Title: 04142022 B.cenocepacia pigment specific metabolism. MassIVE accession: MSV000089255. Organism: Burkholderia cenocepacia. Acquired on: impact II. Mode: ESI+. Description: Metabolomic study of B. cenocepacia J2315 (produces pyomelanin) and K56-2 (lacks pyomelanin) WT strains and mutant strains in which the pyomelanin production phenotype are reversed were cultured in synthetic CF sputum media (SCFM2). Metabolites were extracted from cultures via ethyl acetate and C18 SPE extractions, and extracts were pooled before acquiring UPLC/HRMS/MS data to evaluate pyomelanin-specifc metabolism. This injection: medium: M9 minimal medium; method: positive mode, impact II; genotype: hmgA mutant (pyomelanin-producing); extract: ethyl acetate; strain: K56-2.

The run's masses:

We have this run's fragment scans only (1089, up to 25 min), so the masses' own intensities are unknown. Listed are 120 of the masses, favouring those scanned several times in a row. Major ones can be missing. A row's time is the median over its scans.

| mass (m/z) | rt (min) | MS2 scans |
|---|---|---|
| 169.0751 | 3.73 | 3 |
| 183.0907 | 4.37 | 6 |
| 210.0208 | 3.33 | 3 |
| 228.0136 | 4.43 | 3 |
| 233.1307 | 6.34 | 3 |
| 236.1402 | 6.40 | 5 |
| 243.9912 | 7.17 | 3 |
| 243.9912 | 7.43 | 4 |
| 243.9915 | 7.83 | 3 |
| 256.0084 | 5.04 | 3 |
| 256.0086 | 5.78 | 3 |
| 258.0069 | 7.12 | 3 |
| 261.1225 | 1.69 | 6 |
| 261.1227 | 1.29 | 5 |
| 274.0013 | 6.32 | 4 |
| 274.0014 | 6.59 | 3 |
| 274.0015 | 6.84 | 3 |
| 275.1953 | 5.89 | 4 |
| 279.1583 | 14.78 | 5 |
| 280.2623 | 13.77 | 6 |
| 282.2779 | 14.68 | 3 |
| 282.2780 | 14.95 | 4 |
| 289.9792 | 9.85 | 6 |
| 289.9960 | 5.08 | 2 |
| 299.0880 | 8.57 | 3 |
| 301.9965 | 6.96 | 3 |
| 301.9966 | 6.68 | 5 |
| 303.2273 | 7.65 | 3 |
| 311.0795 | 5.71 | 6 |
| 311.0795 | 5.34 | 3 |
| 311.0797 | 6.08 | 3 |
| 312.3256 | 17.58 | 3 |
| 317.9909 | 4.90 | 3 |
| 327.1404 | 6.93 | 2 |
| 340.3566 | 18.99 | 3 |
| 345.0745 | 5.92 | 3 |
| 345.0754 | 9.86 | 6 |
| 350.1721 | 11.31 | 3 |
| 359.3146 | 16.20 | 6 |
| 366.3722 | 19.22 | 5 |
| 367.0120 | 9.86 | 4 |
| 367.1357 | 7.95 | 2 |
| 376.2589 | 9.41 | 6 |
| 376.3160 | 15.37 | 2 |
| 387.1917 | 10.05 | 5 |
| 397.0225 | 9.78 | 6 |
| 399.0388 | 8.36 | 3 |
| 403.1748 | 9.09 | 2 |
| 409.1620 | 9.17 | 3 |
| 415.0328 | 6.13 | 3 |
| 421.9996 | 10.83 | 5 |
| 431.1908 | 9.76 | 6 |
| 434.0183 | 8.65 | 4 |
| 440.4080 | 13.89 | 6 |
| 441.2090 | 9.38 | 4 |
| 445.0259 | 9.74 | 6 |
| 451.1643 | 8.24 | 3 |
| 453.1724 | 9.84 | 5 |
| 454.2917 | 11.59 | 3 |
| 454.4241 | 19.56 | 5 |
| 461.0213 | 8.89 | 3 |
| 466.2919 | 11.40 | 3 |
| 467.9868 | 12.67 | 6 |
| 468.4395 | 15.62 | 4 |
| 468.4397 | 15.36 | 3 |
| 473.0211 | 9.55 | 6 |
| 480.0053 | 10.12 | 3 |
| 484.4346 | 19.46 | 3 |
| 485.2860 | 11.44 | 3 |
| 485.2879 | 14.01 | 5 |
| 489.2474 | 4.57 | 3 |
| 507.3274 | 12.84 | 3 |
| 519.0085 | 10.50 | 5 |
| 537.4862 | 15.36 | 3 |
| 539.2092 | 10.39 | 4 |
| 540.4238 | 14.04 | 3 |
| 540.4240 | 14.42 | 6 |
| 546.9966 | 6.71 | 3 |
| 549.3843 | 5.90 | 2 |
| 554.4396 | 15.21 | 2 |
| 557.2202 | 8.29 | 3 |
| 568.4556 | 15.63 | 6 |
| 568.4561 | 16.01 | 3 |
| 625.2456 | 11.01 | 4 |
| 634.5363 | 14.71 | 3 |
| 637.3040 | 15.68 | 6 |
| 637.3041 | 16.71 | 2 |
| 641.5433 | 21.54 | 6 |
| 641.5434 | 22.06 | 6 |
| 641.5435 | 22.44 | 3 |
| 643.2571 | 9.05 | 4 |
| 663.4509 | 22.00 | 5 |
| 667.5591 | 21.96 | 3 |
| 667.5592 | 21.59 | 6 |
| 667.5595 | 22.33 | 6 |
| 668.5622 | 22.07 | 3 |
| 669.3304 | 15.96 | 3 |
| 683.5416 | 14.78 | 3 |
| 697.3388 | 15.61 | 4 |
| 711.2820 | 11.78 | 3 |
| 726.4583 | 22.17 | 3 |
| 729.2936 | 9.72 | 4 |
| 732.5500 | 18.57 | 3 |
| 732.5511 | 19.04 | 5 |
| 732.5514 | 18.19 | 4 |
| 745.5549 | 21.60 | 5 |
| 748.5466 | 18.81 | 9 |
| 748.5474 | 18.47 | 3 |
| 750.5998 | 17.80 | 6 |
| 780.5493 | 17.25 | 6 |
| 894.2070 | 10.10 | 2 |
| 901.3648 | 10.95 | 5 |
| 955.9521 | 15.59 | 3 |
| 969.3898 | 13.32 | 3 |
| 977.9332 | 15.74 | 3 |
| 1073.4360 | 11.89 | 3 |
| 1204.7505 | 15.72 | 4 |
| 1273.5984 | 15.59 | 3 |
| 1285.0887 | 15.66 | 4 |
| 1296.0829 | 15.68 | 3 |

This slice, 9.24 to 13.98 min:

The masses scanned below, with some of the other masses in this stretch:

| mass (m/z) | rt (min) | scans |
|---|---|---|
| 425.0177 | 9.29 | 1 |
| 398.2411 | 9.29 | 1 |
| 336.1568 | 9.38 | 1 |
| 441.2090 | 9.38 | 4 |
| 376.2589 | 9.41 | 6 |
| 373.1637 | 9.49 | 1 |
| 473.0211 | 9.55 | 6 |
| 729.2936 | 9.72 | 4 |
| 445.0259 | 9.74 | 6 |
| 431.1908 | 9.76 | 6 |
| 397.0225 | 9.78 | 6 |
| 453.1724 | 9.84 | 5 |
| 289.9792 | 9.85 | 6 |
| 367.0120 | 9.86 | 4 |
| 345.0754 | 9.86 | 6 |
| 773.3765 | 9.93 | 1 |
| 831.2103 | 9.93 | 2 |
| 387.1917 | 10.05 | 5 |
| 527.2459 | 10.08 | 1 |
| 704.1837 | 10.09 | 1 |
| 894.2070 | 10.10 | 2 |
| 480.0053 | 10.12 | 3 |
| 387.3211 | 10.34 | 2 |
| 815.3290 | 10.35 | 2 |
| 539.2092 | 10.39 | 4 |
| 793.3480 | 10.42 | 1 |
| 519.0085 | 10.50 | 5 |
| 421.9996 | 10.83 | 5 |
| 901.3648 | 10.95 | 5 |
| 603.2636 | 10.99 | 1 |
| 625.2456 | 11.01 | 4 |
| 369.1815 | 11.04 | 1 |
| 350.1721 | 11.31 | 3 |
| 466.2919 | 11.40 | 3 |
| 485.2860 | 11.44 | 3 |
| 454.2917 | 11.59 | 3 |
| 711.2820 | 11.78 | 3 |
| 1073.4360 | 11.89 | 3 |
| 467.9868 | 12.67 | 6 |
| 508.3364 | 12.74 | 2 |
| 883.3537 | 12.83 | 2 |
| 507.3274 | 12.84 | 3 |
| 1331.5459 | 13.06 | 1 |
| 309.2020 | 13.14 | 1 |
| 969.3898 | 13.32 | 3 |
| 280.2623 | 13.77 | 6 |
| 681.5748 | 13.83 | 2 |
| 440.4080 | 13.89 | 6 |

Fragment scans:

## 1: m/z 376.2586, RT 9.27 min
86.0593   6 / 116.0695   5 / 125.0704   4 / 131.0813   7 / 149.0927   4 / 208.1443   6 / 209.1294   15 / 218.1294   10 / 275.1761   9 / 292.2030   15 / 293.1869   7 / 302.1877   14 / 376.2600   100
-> [M+H]+ of C21H33N3O3; best candidate, uncertain: CC(C)(C)C(=O)Nc1cc(NC(=O)C(C)(C)C)cc(NC(=O)C(C)(C)C)c1. Confidence 0.68.
Candidates for C21H33N3O3 [M+H]+, with the chance of each: 0.68 CC(C)(C)C(=O)Nc1cc(NC(=O)C(C)(C)C)cc(NC(=O)C(C)(C)C)c1 | 0.32 not listed
Assigned peaks: 86.0593 C4H8NO+ | 116.0695 C5H10NO2+ | 125.0704 C6H9N2O+ | 131.0813 C5H11N2O2+ | 149.0927 C5H13N2O3+ | 208.1443 C11H18N3O+ | 275.1761 C16H23N2O2+ | 376.2600 precursor

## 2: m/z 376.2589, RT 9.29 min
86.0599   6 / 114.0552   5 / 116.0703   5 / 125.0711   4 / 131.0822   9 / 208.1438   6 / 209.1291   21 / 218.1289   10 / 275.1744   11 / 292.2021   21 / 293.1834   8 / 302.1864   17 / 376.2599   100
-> [M+H]+ of C21H33N3O3; best candidate, uncertain: CC(C)(C)C(=O)Nc1cc(NC(=O)C(C)(C)C)cc(NC(=O)C(C)(C)C)c1. Confidence 0.68. Likely class: Benzene and substituted derivatives.
Candidates for C21H33N3O3 [M+H]+, with the chance of each: 0.68 CC(C)(C)C(=O)Nc1cc(NC(=O)C(C)(C)C)cc(NC(=O)C(C)(C)C)c1 | 0.32 not listed
Assigned peaks: 86.0599 C4H8NO+ | 114.0552 C5H8NO2+ | 116.0703 C5H10NO2+ | 125.0711 C6H9N2O+ | 131.0822 C5H11N2O2+ | 208.1438 C11H18N3O+ | 209.1291 C11H17N2O2+ | 218.1289 C12H16N3O+ | 275.1744 C16H23N2O2+ | 292.2021 C16H26N3O2+ | 293.1834 C16H25N2O3+ | 302.1864 C17H24N3O2+ | 376.2599 precursor

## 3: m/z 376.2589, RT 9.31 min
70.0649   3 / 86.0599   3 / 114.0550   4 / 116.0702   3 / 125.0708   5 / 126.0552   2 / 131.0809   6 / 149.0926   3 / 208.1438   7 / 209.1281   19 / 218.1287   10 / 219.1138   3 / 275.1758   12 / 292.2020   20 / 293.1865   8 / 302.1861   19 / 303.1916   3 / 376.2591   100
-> [M+H]+ of C21H33N3O3; best candidate, uncertain: CC(C)(C)C(=O)Nc1cc(NC(=O)C(C)(C)C)cc(NC(=O)C(C)(C)C)c1. Confidence 0.69.
Candidates for C21H33N3O3 [M+H]+, with the chance of each: 0.69 CC(C)(C)C(=O)Nc1cc(NC(=O)C(C)(C)C)cc(NC(=O)C(C)(C)C)c1 | 0.31 not listed
Assigned peaks: 70.0649 C4H8N+ | 86.0599 C4H8NO+ | 114.0550 C5H8NO2+ | 116.0702 C5H10NO2+ | 125.0708 C6H9N2O+ | 126.0552 C6H8NO2+ | 131.0809 C5H11N2O2+ | 149.0926 C5H13N2O3+ | 208.1438 C11H18N3O+ | 209.1281 C11H17N2O2+ | 218.1287 C12H16N3O+ | 275.1758 C16H23N2O2+ | 292.2020 C16H26N3O2+ | 293.1865 C16H25N2O3+ | 302.1861 C17H24N3O2+ | 376.2591 precursor

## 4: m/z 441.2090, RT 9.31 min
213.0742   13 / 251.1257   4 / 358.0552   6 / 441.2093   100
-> Ion C20H34NaO9+, likely [M+Na]+ of C20H34O9; structure open. A better scan would help confirm this. Confidence 0.90.

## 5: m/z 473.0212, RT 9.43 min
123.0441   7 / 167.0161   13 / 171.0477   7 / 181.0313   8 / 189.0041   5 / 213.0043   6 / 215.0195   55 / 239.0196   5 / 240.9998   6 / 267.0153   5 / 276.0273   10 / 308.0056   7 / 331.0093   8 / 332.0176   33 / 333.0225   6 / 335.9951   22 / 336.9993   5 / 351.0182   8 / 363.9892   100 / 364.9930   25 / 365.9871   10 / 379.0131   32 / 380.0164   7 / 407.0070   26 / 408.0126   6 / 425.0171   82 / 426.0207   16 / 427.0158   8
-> Probably not a sample metabolite as such: iron adduct ion, FeC14H20NO12Na+. Confidence 0.61.

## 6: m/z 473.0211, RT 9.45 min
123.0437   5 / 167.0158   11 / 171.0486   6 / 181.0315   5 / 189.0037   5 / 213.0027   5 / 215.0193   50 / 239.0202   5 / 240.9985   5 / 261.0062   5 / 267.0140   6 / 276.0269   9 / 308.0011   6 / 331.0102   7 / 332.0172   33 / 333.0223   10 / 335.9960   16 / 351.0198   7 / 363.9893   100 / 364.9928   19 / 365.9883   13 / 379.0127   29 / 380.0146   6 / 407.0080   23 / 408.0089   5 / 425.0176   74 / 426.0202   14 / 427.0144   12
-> Probably not a sample metabolite as such: iron adduct ion, FeC14H20NO12Na+. Confidence 0.61.

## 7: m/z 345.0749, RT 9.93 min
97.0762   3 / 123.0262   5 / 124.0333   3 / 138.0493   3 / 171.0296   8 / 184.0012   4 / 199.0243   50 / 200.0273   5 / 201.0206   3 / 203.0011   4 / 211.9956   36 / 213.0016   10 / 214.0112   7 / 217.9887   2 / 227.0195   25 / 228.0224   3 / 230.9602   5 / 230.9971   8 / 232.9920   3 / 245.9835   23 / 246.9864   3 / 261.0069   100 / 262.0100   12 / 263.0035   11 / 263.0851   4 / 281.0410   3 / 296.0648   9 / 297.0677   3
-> Ranked ion formulas (unconfirmed): C13H17N2O7S+, score 0.13.

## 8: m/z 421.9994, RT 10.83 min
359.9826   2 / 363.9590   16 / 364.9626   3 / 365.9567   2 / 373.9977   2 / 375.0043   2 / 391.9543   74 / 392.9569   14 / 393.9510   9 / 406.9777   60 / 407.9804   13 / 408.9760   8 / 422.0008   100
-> Reads as inorganic or metal-containing ion. Confidence 0.80.

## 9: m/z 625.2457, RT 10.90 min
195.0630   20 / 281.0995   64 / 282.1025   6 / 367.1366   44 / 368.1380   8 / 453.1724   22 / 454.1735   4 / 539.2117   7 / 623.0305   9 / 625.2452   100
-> [M+Na]+ of C28H42O14; best candidate, uncertain: CC1CC(=O)OC(C)CC(=O)OC(C)CC(=O)OC(C)CC(=O)OC(C)CC(=O)OC(C)CC(=O)OC(C)CC(=O)O1. Confidence 0.59. Likely class: Carboxylic acids and derivatives.
Candidates for C28H42O14 [M+Na]+, with the chance of each: 0.59 CC1CC(=O)OC(C)CC(=O)OC(C)CC(=O)OC(C)CC(=O)OC(C)CC(=O)OC(C)CC(=O)OC(C)CC(=O)O1 | 0.06 CCC1OC(=O)C(CC)OC(=O)C(CC)OC(=O)C(CC)OC(=O)C(CC)OC(=O)C(CC)OC(=O)C(CC)OC1=O | 0.35 not listed
Assigned peaks: 195.0630 C8H12NaO4+ | 625.2452 precursor

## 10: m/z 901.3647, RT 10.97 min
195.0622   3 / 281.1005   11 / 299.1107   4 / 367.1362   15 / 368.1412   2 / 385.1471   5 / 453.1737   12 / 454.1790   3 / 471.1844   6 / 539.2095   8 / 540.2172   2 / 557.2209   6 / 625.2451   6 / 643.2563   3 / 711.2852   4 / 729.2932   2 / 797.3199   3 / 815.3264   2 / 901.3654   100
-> Likely CC(O)CC(=O)OC(C)CC(=O)OC(C)CC(=O)OC(C)CC(=O)OC(C)CC(=O)OC(C)CC(=O)OC(C)CC(=O)OC(C)CC(=O)OC(C)CC(=O)OC(C)CC(=O)O (C40H62O21, [M+Na]+). Confidence 0.76.
Candidates for C40H62O21 [M+Na]+, with the chance of each: 0.76 CC(O)CC(=O)OC(C)CC(=O)OC(C)CC(=O)OC(C)CC(=O)OC(C)CC(=O)OC(C)CC(=O)OC(C)CC(=O)OC(C)CC(=O)OC(C)CC(=O)OC(C)CC(=O)O | 0.24 not listed
Assigned peaks: 195.0622 C8H12NaO4+ | 901.3654 precursor

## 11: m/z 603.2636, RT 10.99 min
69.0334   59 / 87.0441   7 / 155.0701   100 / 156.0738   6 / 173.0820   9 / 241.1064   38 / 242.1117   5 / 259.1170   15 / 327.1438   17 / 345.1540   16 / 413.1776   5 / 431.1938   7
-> Elutes with scan 9, and together they fit one molecule, C28H42O14, as [M+Na]+ there and [M+H]+ here. That would make the ion C28H43O14+.
Candidates, with the chance of each: 0.49 CC1CC(=O)OC(C)CC(=O)OC(C)CC(=O)OC(C)CC(=O)OC(C)CC(=O)OC(C)CC(=O)OC(C)CC(=O)O1 as [M+H]+ | 0.12 CC(O)CC(=O)OC(C)CC(=O)OC(C)CC(=O)OC(C)CC(=O)OC(C)CC(=O)OC(C)CC(=O)OC(C)CC(=O)O as [M+H-H2O]+ | 0.39 not listed
Assigned peaks: 69.0334 C4H5O+ | 87.0441 C4H7O2+ | 155.0701 C8H11O3+ | 241.1064 C12H17O5+ | 259.1170 C12H19O6+ | 327.1438 C16H23O7+ | 345.1540 C16H25O8+ | 413.1776 C20H29O9+

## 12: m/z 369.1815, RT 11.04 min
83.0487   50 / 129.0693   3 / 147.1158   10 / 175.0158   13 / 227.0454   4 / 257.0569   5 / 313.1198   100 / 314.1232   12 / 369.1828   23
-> Tentative composition C21H25N2O4+.

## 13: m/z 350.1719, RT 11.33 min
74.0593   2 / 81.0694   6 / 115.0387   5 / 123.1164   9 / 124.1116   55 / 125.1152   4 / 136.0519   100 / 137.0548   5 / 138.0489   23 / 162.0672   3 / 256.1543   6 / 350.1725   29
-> Low-mass fragments fit 124.1116 C8H14N+, 123.1164 C9H15+, 81.0694 C6H9+.

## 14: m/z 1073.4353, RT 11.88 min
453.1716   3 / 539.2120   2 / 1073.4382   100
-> Ion C48H74NaO25+, likely [M+Na]+ of C48H74O25; structure open. A better scan would help confirm this. Confidence 0.85.
Candidates for C48H74O25 [M+Na]+, with the chance of each: 0.17 CC(O)CC(=O)OC(C)CC(=O)OC(C)CC(=O)OC(C)CC(=O)OC(C)CC(=O)OC(C)CC(=O)OC(C)CC(=O)OC(C)CC(=O)OC(C)CC(=O)OC(C)CC(=O)OC(C)CC(=O)OC(C)CC(=O)O (in silico) | 0.83 not listed

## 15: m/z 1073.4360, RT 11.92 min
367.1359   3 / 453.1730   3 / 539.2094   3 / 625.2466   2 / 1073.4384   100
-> Ion C48H74NaO25+, likely [M+Na]+ of C48H74O25; structure open. A better scan would help confirm this. Confidence 0.85.
Candidates for C48H74O25 [M+Na]+, with the chance of each: 0.17 CC(O)CC(=O)OC(C)CC(=O)OC(C)CC(=O)OC(C)CC(=O)OC(C)CC(=O)OC(C)CC(=O)OC(C)CC(=O)OC(C)CC(=O)OC(C)CC(=O)OC(C)CC(=O)OC(C)CC(=O)OC(C)CC(=O)O (in silico) | 0.83 not listed

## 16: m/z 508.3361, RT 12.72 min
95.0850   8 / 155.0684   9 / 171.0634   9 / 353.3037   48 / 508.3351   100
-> Tentative composition C25H51NO7P+. A better scan would help confirm this. Confidence 0.75.
Assigned peaks: 95.0850 C7H11+ | 171.0634 C8H11O4+ | 353.3037 C22H41O3+ | 508.3351 precursor

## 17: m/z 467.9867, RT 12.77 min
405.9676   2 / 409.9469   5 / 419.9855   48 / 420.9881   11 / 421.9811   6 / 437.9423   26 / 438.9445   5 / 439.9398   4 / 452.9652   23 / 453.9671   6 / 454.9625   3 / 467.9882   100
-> Reads as inorganic or metal-containing ion. Confidence 0.80.

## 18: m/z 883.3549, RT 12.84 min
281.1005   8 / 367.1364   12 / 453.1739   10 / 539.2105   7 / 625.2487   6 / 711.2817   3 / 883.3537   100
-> Tentative composition C40H60NaO20+. Confidence 0.89.

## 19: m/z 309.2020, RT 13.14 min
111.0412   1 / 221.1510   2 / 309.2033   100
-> Ion C16H30NaO4+, likely [M+Na]+ of C16H30O4; structure open. Confidence 0.89.
Candidates for C16H30O4 [M+Na]+, with the chance of each: 0.14 2,2,4-Trimethyl-1,3-pentadienol diisobutyrate, CC(C)C(=O)OCC(C)(C)C(OC(=O)C(C)C)C(C)C | 0.07 2,4,4-trimethylpentane-1,3-diyl bis(2-methylpropanoate), CC(C)C(=O)OCC(C)C(OC(=O)C(C)C)C(C)(C)C | 0.03 [(2R)-5-butanoyloxy-2,4,4-trimethylpentyl] butanoate, CCCC(=O)OCC(C)CC(C)(C)COC(=O)CCC | 0.76 not listed
Assigned peaks: 111.0412 C4H8NaO2+ | 221.1510 C12H22NaO2+ | 309.2033 precursor

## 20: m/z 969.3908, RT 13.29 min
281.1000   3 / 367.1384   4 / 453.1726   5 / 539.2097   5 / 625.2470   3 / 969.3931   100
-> Tentative composition C44H66NaO22+. Confidence 0.62.
Candidates for C44H66O22 [M+Na]+, with the chance of each: 0.17 CC1CC(=O)OC(C)CC(=O)OC(C)CC(=O)OC(C)CC(=O)OC(C)CC(=O)OC(C)CC(=O)OC(C)CC(=O)OC(C)CC(=O)OC(C)CC(=O)OC(C)CC(=O)OC(C)CC(=O)O1 (in silico) | 0.83 not listed
Assigned peaks: 367.1384 C18H23O8+ | 969.3931 precursor

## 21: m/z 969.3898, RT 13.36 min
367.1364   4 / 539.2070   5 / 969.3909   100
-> Ion C44H66NaO22+, likely [M+Na]+ of C44H66O22; structure open. A better scan would help confirm this. Confidence 0.78.
Candidates for C44H66O22 [M+Na]+, with the chance of each: 0.13 CC1CC(=O)OC(C)CC(=O)OC(C)CC(=O)OC(C)CC(=O)OC(C)CC(=O)OC(C)CC(=O)OC(C)CC(=O)OC(C)CC(=O)OC(C)CC(=O)OC(C)CC(=O)OC(C)CC(=O)O1 (in silico) | 0.87 not listed

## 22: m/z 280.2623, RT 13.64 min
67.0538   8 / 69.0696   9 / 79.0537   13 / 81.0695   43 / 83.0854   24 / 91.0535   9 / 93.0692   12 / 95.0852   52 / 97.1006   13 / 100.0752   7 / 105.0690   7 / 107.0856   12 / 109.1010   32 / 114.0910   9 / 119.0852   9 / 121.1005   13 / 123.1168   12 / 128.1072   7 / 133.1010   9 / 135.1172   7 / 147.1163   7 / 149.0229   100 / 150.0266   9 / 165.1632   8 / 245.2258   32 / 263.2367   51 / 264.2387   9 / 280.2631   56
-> The ion is C18H34NO+. Confidence 0.97.
Assigned peaks: 67.0538 C5H7+ | 69.0696 C5H9+ | 79.0537 C6H7+ | 81.0695 C6H9+ | 83.0854 C6H11+ | 91.0535 C7H7+ | 93.0692 C7H9+ | 95.0852 C7H11+ | 97.1006 C7H13+ | 100.0752 C5H10NO+ | 105.0690 C8H9+ | 107.0856 C8H11+ | 109.1010 C8H13+ | 114.0910 C6H12NO+ | 119.0852 C9H11+ | 121.1005 C9H13+ | 123.1168 C9H15+ | 128.1072 C7H14NO+ | 133.1010 C10H13+ | 135.1172 C10H15+ | 147.1163 C11H15+ | 165.1632 C12H21+ | 245.2258 C18H29+ | 263.2367 C18H31O+ | 280.2631 precursor

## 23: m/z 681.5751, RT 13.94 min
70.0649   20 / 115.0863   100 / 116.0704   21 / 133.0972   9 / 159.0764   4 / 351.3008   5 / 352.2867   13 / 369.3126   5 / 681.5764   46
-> [M+H]+ of C40H76N2O6; a weak lead is CCCCCCCCCCCCCC(CC(=O)NC(CCCN)C(=O)O)OC(=O)CC(O)CCCCCCCC1CC1CCCCCC or something close to it. Confidence 0.53. Likely class: Carboxylic acids and derivatives.
Assigned peaks: 70.0649 C4H8N+ | 115.0863 C5H11N2O+ | 116.0704 C5H10NO2+ | 133.0972 C5H13N2O2+ | 351.3008 C21H39N2O2+ | 352.2867 C24H36N2+• | 681.5764 precursor

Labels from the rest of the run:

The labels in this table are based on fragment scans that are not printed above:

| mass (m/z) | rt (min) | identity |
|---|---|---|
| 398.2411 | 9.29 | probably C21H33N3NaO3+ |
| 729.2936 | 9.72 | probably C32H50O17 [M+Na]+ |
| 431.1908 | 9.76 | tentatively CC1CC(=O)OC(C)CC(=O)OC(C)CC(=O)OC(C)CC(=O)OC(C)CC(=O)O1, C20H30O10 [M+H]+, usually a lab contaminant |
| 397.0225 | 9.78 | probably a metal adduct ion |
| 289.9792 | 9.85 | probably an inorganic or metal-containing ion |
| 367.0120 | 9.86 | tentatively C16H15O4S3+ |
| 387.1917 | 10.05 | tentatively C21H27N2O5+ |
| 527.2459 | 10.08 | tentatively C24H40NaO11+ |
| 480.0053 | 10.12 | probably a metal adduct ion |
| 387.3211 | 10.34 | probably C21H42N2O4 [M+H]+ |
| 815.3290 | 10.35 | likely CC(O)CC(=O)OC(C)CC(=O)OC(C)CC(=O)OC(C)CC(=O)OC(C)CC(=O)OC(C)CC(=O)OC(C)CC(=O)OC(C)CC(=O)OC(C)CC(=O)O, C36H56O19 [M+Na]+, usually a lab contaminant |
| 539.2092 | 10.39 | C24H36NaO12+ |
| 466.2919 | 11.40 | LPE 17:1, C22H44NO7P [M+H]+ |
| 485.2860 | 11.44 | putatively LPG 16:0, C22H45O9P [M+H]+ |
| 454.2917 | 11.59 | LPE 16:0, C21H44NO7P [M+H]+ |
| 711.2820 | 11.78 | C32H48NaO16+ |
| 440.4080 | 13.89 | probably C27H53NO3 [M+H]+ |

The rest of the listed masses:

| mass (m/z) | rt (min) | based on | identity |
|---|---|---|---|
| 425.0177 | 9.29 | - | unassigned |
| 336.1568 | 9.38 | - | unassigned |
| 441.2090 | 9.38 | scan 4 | probably C20H34O9 [M+Na]+ |
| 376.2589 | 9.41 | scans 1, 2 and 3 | tentatively CC(C)(C)C(=O)Nc1cc(NC(=O)C(C)(C)C)cc(NC(=O)C(C)(C)C)c1, C21H33N3O3 [M+H]+, usually a lab contaminant |
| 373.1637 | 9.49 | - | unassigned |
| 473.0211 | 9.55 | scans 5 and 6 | probably an iron adduct ion |
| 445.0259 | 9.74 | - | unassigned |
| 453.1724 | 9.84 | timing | probably [M+Na]+ of the molecule that gives 431.1908 (C20H30O10), usually a lab contaminant |
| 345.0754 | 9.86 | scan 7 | unassigned |
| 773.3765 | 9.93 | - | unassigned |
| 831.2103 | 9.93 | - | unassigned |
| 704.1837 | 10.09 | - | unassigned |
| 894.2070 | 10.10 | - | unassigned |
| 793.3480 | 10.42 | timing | probably [M+H]+ of the molecule that gives 815.3290 (C36H56O19), usually a lab contaminant |
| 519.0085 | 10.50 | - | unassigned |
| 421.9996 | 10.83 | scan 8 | probably an inorganic or metal-containing ion |
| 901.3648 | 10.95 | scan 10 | likely CC(O)CC(=O)OC(C)CC(=O)OC(C)CC(=O)OC(C)CC(=O)OC(C)CC(=O)OC(C)CC(=O)OC(C)CC(=O)OC(C)CC(=O)OC(C)CC(=O)OC(C)CC(=O)O, C40H62O21 [M+Na]+ |
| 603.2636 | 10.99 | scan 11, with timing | probably [M+H]+ of the molecule that gives 625.2456 (C28H42O14), usually a lab contaminant |
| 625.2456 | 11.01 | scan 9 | tentatively CC1CC(=O)OC(C)CC(=O)OC(C)CC(=O)OC(C)CC(=O)OC(C)CC(=O)OC(C)CC(=O)OC(C)CC(=O)O1, C28H42O14 [M+Na]+, usually a lab contaminant |
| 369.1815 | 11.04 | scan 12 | tentatively C21H25N2O4+ |
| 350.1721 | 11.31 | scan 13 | unassigned |
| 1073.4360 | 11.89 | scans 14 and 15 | probably C48H74O25 [M+Na]+ |
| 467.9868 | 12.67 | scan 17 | probably an inorganic or metal-containing ion |
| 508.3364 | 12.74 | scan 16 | tentatively C25H51NO7P+ |
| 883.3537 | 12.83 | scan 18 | tentatively C40H60NaO20+ |
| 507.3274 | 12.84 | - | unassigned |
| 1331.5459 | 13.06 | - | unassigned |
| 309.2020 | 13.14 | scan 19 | probably C16H30O4 [M+Na]+ |
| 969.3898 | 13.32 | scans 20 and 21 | probably C44H66O22 [M+Na]+ |
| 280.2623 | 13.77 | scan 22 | C18H34NO+ |
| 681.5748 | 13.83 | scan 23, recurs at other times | tentatively CCCCCCCCCCCCCC(CC(=O)NC(CCCN)C(=O)O)OC(=O)CC(O)CCCCCCCC1CC1CCCCCC or an isomer, C40H76N2O6 [M+H]+ (perhaps background, or a peak's tail) |

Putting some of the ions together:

- At 9.76 min, 2 masses probably come from one molecule, tentatively CC1CC(=O)OC(C)CC(=O)OC(C)CC(=O)OC(C)CC(=O)OC(C)CC(=O)O1 (C20H30O10), usually a lab contaminant: 431.1908 [M+H]+ and 453.1724 [M+Na]+.
- At 10.35 min, 2 masses probably come from one molecule, likely CC(O)CC(=O)OC(C)CC(=O)OC(C)CC(=O)OC(C)CC(=O)OC(C)CC(=O)OC(C)CC(=O)OC(C)CC(=O)OC(C)CC(=O)OC(C)CC(=O)O (C36H56O19), usually a lab contaminant: 815.3290 [M+Na]+ and 793.3480 [M+H]+.
- At 11.01 min, 2 masses probably come from one molecule, tentatively CC1CC(=O)OC(C)CC(=O)OC(C)CC(=O)OC(C)CC(=O)OC(C)CC(=O)OC(C)CC(=O)OC(C)CC(=O)O1 (C28H42O14), usually a lab contaminant: 625.2456 [M+Na]+ and 603.2636 [M+H]+.